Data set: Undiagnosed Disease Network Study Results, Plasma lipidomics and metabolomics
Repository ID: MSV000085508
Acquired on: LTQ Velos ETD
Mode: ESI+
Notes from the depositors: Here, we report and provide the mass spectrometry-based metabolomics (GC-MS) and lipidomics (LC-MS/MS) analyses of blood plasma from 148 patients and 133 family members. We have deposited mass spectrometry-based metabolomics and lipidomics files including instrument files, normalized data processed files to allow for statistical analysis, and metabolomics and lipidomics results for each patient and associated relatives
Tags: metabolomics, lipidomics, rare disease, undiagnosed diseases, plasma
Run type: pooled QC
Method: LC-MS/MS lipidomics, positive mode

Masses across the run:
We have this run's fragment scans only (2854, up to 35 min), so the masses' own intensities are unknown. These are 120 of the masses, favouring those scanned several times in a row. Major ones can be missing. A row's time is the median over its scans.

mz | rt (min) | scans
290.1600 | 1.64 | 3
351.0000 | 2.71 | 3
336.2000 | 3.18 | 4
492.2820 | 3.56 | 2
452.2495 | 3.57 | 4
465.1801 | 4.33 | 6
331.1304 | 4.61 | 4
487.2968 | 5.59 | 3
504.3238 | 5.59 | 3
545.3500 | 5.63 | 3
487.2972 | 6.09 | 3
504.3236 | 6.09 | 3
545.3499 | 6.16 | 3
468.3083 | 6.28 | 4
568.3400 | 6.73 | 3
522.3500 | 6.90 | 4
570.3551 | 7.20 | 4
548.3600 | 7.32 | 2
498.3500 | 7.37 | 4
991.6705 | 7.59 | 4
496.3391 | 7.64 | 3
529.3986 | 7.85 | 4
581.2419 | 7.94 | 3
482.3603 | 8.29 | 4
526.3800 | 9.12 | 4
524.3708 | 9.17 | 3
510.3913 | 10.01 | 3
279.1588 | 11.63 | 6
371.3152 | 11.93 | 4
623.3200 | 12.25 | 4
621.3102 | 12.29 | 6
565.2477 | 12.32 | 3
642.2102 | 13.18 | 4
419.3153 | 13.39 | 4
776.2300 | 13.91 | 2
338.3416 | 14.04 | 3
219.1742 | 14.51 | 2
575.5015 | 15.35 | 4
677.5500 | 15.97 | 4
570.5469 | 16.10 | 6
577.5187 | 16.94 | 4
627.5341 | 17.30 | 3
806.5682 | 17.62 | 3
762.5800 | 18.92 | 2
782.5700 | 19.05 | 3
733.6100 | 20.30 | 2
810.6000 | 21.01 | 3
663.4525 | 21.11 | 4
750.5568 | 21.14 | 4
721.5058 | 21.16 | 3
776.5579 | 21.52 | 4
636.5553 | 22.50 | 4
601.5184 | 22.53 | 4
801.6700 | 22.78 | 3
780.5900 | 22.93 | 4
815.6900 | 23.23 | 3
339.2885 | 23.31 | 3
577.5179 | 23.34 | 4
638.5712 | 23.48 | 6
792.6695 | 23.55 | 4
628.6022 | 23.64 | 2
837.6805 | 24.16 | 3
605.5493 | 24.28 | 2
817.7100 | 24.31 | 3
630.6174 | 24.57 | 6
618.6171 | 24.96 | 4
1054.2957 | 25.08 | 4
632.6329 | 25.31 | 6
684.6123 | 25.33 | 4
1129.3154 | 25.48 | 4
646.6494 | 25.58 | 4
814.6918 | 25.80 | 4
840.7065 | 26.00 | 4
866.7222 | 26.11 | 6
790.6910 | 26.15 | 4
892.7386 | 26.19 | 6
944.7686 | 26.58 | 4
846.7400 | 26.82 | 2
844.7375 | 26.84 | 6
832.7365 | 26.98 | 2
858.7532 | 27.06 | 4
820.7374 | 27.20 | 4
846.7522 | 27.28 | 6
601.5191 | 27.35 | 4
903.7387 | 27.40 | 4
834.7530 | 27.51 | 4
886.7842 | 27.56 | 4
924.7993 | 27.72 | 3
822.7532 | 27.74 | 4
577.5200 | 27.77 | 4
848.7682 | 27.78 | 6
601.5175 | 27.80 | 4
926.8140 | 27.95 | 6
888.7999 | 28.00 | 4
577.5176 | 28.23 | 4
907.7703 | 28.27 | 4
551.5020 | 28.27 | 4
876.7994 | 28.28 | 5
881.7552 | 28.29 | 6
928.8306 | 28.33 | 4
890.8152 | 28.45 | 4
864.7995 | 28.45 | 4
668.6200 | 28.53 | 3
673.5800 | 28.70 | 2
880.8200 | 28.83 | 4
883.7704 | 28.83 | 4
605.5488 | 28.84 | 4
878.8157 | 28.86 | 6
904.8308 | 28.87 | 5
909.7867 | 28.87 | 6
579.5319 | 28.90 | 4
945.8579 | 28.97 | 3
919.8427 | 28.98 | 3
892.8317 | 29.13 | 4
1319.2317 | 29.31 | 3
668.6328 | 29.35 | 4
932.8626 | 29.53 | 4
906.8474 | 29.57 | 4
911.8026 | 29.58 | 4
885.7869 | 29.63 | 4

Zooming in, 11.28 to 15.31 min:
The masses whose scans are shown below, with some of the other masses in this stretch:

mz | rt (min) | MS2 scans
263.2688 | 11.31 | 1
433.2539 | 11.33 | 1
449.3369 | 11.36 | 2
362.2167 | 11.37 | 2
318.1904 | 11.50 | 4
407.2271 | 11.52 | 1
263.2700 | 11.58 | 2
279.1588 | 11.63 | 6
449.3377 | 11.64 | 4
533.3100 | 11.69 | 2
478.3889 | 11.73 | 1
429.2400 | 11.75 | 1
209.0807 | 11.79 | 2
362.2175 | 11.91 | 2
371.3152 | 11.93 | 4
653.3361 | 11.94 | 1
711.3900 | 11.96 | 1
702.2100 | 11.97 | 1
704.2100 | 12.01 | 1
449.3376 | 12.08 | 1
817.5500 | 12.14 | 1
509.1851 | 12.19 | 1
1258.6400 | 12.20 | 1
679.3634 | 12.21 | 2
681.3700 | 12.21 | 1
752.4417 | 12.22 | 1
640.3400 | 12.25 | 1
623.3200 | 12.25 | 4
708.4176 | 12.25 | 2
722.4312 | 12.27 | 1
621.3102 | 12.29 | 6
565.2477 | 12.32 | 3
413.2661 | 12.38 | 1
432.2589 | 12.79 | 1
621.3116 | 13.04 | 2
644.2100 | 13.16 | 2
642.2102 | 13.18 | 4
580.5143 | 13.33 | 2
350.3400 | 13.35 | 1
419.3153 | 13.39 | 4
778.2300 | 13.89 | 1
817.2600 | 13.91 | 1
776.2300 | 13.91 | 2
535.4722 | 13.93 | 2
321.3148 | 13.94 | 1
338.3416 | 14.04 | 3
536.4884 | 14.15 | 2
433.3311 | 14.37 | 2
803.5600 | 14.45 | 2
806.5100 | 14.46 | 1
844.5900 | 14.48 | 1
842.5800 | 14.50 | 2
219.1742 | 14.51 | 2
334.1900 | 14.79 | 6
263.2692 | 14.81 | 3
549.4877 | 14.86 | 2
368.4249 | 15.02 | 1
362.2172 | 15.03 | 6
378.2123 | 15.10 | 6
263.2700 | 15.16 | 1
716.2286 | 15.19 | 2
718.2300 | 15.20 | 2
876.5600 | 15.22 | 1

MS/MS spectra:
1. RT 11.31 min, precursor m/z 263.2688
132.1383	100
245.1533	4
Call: Ion formula probably C14H35N2O2+.
Peak assignments:
  m/z 132.1383 C7H18NO+

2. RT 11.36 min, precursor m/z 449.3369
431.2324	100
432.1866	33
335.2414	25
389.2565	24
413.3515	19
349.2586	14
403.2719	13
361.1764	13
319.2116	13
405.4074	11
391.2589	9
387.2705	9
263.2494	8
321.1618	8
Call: Ion formula probably C26H45N2O4+. A better scan would help confirm this. Some main peaks are unassigned, so the spectrum may be mixed.

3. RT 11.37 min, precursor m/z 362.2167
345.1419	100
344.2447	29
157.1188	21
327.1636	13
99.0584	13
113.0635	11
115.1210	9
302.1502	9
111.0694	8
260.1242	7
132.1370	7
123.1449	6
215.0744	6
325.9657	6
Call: Composition C17H32NO7+; not identified further. A better scan would help confirm this. Some main peaks are unassigned, so the spectrum may be mixed.

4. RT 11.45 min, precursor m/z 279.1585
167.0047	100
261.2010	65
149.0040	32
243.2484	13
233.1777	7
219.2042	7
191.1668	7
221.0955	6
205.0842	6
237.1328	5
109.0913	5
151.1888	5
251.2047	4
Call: Composition C16H23O4+; not identified further. A better scan would help confirm this. Some main peaks are unassigned, so the spectrum may be mixed.

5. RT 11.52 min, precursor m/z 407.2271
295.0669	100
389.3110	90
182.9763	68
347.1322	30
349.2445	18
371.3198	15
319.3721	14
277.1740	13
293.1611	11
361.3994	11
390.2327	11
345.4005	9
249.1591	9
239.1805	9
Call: Ion formula probably C20H39O4S2+. A better scan would help confirm this. Some main peaks are unassigned, so the spectrum may be mixed.

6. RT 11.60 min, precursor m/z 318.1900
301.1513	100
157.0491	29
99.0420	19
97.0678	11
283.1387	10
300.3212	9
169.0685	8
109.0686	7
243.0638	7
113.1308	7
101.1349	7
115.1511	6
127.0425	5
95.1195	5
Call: Composition C15H28NO6+; not identified further. A better scan would help confirm this.

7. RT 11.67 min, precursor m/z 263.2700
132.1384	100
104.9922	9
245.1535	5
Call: Ion formula probably C14H35N2O2+.
Peak assignments:
  m/z 132.1384 C7H18NO+

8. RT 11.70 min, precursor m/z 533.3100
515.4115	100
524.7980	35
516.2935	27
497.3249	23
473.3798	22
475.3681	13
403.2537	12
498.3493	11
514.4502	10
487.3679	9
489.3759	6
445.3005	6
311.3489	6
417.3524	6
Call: Ion formula probably C30H45O8+. A better scan would help confirm this. Some main peaks are unassigned, so the spectrum may be mixed.

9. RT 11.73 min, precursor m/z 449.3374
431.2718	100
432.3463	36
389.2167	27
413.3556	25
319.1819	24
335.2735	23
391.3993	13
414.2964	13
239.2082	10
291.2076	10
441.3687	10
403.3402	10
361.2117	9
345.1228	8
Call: Ion formula probably C26H45N2O4+. A better scan would help confirm this. Some main peaks are unassigned, so the spectrum may be mixed.

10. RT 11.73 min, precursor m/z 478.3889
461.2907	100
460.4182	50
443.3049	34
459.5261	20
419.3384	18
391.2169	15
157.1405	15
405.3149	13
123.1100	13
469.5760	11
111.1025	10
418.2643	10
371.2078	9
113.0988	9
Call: Ion formula probably C29H52NO4+. A better scan would help confirm this. Some main peaks are unassigned, so the spectrum may be mixed.

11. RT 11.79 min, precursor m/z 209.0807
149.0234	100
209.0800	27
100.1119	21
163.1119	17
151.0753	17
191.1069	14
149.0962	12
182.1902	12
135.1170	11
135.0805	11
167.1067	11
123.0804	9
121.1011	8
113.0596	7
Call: Ion formula probably C11H13O4+.
Peak assignments:
  m/z 113.0596 C6H9O2+ (loss of C5H4O2)
  m/z 121.1011 C9H13+ (loss of C2O4)
  m/z 123.0804 C8H11O+ (loss of C3H2O3)
  m/z 135.0805 C9H11O+ (loss of C2H2O3)
  m/z 149.0234 C8H5O3+ (loss of C3H8O)
  m/z 151.0753 C9H11O2+ (loss of C2H2O2)
  m/z 209.0800 C11H13O4+ precursor

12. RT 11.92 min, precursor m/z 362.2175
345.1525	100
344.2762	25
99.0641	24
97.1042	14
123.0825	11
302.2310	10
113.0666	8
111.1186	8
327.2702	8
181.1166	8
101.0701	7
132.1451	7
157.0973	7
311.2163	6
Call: Composition C17H32NO7+; not identified further. A better scan would help confirm this. Some main peaks are unassigned, so the spectrum may be mixed.

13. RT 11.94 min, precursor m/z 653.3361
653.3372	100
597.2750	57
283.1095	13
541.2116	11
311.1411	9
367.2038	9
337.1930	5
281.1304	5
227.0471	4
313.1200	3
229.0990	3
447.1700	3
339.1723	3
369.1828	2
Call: Formula candidates: C34H55O8P2+, score 0.63. The first would be C34H54O8P2 as [M+H]+. Under C34H55O8P2+: assigned ions: 597.2750 C30H47O8P2+, 541.2116 C26H39O8P2+, 447.1700 C20H33O7P2+, 369.1828 C19H30O5P+, 367.2038 C20H32O4P+, 339.1723 C18H28O4P+, 337.1930 C19H30O3P+, 313.1200 C15H22O5P+, 311.1411 C16H24O4P+, 283.1095 C14H20O4P+, 281.1304 C15H22O3P+, 229.0990 C11H18O3P+, 227.0471 C10H12O4P+. Losses from the precursor: C4H8 to 597.2750.

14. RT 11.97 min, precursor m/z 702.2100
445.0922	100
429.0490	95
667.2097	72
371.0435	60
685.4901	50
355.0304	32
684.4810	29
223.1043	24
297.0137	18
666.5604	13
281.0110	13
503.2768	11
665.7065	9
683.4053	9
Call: Reads as siloxane background ion. A better scan would help confirm this.

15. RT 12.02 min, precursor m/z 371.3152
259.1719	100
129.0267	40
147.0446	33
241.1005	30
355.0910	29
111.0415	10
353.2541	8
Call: Composition C22H43O4+; not identified further. A better scan would help confirm this. Some main peaks are unassigned, so the spectrum may be mixed.

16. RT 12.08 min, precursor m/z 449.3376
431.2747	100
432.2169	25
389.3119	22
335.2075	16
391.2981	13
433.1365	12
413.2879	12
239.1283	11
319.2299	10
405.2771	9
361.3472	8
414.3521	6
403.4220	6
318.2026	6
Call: Ion formula probably C26H45N2O4+. A better scan would help confirm this. Some main peaks are unassigned, so the spectrum may be mixed.

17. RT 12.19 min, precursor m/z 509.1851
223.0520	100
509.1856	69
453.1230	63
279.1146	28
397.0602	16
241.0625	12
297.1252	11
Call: Reads as metal adduct ion.

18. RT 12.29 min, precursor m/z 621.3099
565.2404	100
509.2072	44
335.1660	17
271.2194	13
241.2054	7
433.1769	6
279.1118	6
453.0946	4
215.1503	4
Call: Composition C33H51O7P2+; not identified further. A better scan would help confirm this. Some main peaks are unassigned, so the spectrum may be mixed.

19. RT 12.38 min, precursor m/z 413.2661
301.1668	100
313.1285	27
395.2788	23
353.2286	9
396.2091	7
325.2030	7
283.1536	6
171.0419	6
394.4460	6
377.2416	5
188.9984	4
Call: Ion formula probably C24H38NaO4+. A better scan would help confirm this. Some main peaks are unassigned, so the spectrum may be mixed.

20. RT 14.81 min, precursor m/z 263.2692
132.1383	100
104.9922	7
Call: Ion formula probably C14H35N2O2+.
Peak assignments:
  m/z 132.1383 C7H18NO+

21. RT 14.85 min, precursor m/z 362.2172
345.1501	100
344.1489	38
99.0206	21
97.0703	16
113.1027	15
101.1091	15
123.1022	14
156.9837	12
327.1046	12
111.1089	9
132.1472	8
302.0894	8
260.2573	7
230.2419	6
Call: Composition C17H32NO7+; not identified further. A better scan would help confirm this. Some main peaks are unassigned, so the spectrum may be mixed.

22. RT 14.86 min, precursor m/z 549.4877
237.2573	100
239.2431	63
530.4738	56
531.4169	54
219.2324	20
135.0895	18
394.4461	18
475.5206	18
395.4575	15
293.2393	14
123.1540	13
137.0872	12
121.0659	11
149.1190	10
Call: Ion formula probably C35H65O4+.

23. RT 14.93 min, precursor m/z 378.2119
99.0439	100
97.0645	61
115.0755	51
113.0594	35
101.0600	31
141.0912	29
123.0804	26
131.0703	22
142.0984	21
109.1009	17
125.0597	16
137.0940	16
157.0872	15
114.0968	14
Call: Ion formula probably C17H32NO8+. This spectrum alone may not be enough to confirm it.
Peak assignments:
  m/z 97.0645 C6H9O+
  m/z 99.0439 C5H7O2+
  m/z 101.0600 C5H9O2+
  m/z 109.1009 C8H13+
  m/z 113.0594 C6H9O2+
  m/z 115.0755 C6H11O2+
  m/z 123.0804 C8H11O+
  m/z 125.0597 C7H9O2+
  m/z 131.0703 C6H11O3+
  m/z 141.0912 C8H13O2+

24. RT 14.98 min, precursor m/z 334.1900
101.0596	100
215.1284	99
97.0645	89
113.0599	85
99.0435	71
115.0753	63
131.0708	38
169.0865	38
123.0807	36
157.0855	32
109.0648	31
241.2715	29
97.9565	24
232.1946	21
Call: By mass alone: 169.0865 C9H13O3+, 157.0855 C8H13O3+, 131.0708 C6H11O3+, 123.0807 C8H11O+, 115.0753 C6H11O2+, 113.0599 C6H9O2+, 109.0648 C7H9O+, 101.0596 C5H9O2+, 97.0645 C6H9O+.

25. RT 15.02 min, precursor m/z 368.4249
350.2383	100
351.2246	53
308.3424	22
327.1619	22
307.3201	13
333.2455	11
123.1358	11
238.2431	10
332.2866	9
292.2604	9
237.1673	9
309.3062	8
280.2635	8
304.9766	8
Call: Ion formula probably C25H54N+. Some main peaks are unassigned, so the spectrum may be mixed.

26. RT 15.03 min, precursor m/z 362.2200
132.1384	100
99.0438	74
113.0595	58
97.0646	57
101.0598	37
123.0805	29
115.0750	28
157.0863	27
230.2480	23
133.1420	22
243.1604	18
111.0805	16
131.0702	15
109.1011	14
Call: By mass alone: 157.0863 C8H13O3+, 132.1384 C7H18NO+, 131.0702 C6H11O3+, 123.0805 C8H11O+, 115.0750 C6H11O2+, 113.0595 C6H9O2+, 111.0805 C7H11O+, 109.1011 C8H13+, 101.0598 C5H9O2+, 99.0438 C5H7O2+, 97.0646 C6H9O+.

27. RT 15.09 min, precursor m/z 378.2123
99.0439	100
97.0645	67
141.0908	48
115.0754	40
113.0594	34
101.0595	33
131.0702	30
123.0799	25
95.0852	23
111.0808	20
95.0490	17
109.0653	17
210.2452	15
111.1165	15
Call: Formula candidates: C17H32NO8+, score 0.74; C18H36NO3S2+, score 0.09. The first would be C17H28O8 as [M+NH4]+. Under C17H32NO8+: assigned product ions: 141.0908 C8H13O2+, 131.0702 C6H11O3+, 123.0799 C8H11O+, 115.0754 C6H11O2+, 113.0594 C6H9O2+, 111.1165 C8H15+, 111.0808 C7H11O+, 109.0653 C7H9O+, 101.0595 C5H9O2+, 99.0439 C5H7O2+, 97.0645 C6H9O+, 95.0852 C7H11+, 95.0490 C6H7O+.

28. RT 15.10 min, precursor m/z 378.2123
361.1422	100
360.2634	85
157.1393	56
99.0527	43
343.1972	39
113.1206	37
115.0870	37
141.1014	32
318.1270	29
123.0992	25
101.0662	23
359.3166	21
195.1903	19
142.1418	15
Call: By mass alone: 115.0870 C5H11N2O+.

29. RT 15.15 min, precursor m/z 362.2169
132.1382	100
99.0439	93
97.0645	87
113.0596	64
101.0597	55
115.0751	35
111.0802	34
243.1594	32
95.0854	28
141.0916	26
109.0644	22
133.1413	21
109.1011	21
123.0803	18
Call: Composition C17H32NO7+; not identified further. A better scan would help confirm this.
Peak assignments:
  m/z 95.0854 C7H11+
  m/z 97.0645 C6H9O+
  m/z 99.0439 C5H7O2+
  m/z 101.0597 C5H9O2+
  m/z 109.0644 C7H9O+
  m/z 109.1011 C8H13+
  m/z 111.0802 C7H11O+
  m/z 113.0596 C6H9O2+
  m/z 115.0751 C6H11O2+
  m/z 123.0803 C8H11O+
  m/z 141.0916 C8H13O2+
  m/z 243.1594 C13H23O4+

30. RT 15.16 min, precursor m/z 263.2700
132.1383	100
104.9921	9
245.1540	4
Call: Ion formula probably C14H35N2O2+.
Peak assignments:
  m/z 132.1383 C7H18NO+

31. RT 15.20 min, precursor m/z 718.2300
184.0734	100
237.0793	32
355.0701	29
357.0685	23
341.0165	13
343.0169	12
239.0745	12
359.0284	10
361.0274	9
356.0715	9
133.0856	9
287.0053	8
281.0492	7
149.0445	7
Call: By mass alone: 149.0445 C5H9O5+, 133.0856 C6H13O3+.

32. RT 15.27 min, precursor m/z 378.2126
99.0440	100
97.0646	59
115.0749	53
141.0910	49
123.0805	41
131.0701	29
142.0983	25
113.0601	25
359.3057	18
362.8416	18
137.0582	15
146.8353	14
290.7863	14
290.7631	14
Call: Formula candidates: C17H32NO8+, score 0.35; C18H36NO3S2+, score 0.14. By mass alone: 141.0910 C8H13O2+, 131.0701 C6H11O3+, 123.0805 C8H11O+, 113.0601 C6H9O2+, 99.0440 C5H7O2+, 97.0646 C6H9O+.

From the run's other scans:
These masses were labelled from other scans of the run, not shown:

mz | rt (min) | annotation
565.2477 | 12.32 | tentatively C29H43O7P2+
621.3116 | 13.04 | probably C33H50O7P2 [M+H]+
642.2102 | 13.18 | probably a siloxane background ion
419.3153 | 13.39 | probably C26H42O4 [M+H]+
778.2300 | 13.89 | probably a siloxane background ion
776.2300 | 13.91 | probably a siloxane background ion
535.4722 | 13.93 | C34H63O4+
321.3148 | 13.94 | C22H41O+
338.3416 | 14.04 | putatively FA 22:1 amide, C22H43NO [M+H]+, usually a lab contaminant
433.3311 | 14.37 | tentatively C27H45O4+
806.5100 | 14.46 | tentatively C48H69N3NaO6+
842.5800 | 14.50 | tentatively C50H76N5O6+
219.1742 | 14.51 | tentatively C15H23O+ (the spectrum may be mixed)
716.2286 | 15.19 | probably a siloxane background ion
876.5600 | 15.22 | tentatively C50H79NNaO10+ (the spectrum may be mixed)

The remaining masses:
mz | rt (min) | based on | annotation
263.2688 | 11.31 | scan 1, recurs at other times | tentatively C14H35N2O2+ (perhaps background, or a peak's tail)
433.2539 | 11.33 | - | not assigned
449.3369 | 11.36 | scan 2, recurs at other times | tentatively C26H45N2O4+ (the spectrum may be mixed) (perhaps background, or a peak's tail)
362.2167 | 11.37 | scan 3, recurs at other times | probably C17H32NO7+ (the spectrum may be mixed) (perhaps background, or a peak's tail)
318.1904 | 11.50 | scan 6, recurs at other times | probably C15H28NO6+ (perhaps background, or a peak's tail)
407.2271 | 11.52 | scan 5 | tentatively C20H39O4S2+ (the spectrum may be mixed)
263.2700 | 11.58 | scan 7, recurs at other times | tentatively C14H35N2O2+ (perhaps background, or a peak's tail)
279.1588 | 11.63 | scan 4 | probably C16H23O4+ (the spectrum may be mixed)
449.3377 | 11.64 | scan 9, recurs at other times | tentatively C26H45N2O4+ (the spectrum may be mixed) (perhaps background, or a peak's tail)
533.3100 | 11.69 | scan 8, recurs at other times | tentatively C30H45O8+ (the spectrum may be mixed) (perhaps background, or a peak's tail)
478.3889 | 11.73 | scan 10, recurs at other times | tentatively C29H52NO4+ (the spectrum may be mixed) (perhaps background, or a peak's tail)
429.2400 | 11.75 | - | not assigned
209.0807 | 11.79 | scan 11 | tentatively C11H13O4+
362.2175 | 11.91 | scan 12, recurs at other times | probably C17H32NO7+ (the spectrum may be mixed) (perhaps background, or a peak's tail)
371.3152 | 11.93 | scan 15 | probably C22H43O4+ (the spectrum may be mixed)
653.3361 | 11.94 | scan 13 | not assigned
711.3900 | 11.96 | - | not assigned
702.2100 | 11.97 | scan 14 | probably a siloxane background ion
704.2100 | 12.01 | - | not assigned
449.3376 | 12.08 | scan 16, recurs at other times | tentatively C26H45N2O4+ (the spectrum may be mixed) (perhaps background, or a peak's tail)
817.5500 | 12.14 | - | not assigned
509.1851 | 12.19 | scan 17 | probably a metal adduct ion
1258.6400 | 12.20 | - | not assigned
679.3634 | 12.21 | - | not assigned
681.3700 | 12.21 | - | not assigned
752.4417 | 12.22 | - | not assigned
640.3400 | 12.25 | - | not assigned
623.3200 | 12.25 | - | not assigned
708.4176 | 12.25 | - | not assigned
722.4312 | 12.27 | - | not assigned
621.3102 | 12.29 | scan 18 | probably C33H51O7P2+ (the spectrum may be mixed)
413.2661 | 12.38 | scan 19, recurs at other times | tentatively C24H38NaO4+ (the spectrum may be mixed) (perhaps background, or a peak's tail)
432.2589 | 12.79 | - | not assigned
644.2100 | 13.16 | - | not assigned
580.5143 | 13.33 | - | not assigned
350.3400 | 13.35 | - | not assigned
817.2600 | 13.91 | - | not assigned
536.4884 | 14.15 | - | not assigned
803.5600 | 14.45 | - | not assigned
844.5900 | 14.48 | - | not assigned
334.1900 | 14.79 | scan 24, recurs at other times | not assigned (perhaps background, or a peak's tail)
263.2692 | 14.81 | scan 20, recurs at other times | tentatively C14H35N2O2+ (perhaps background, or a peak's tail)
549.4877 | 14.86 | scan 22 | tentatively C35H65O4+
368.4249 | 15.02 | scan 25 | tentatively C25H54N+ (the spectrum may be mixed)
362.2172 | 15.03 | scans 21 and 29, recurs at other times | probably C17H32NO7+ (the spectrum may be mixed) (perhaps background, or a peak's tail)
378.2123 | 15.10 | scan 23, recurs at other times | tentatively C17H32NO8+ (perhaps background, or a peak's tail)
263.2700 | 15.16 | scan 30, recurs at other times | tentatively C14H35N2O2+ (perhaps background, or a peak's tail)
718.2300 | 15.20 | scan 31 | not assigned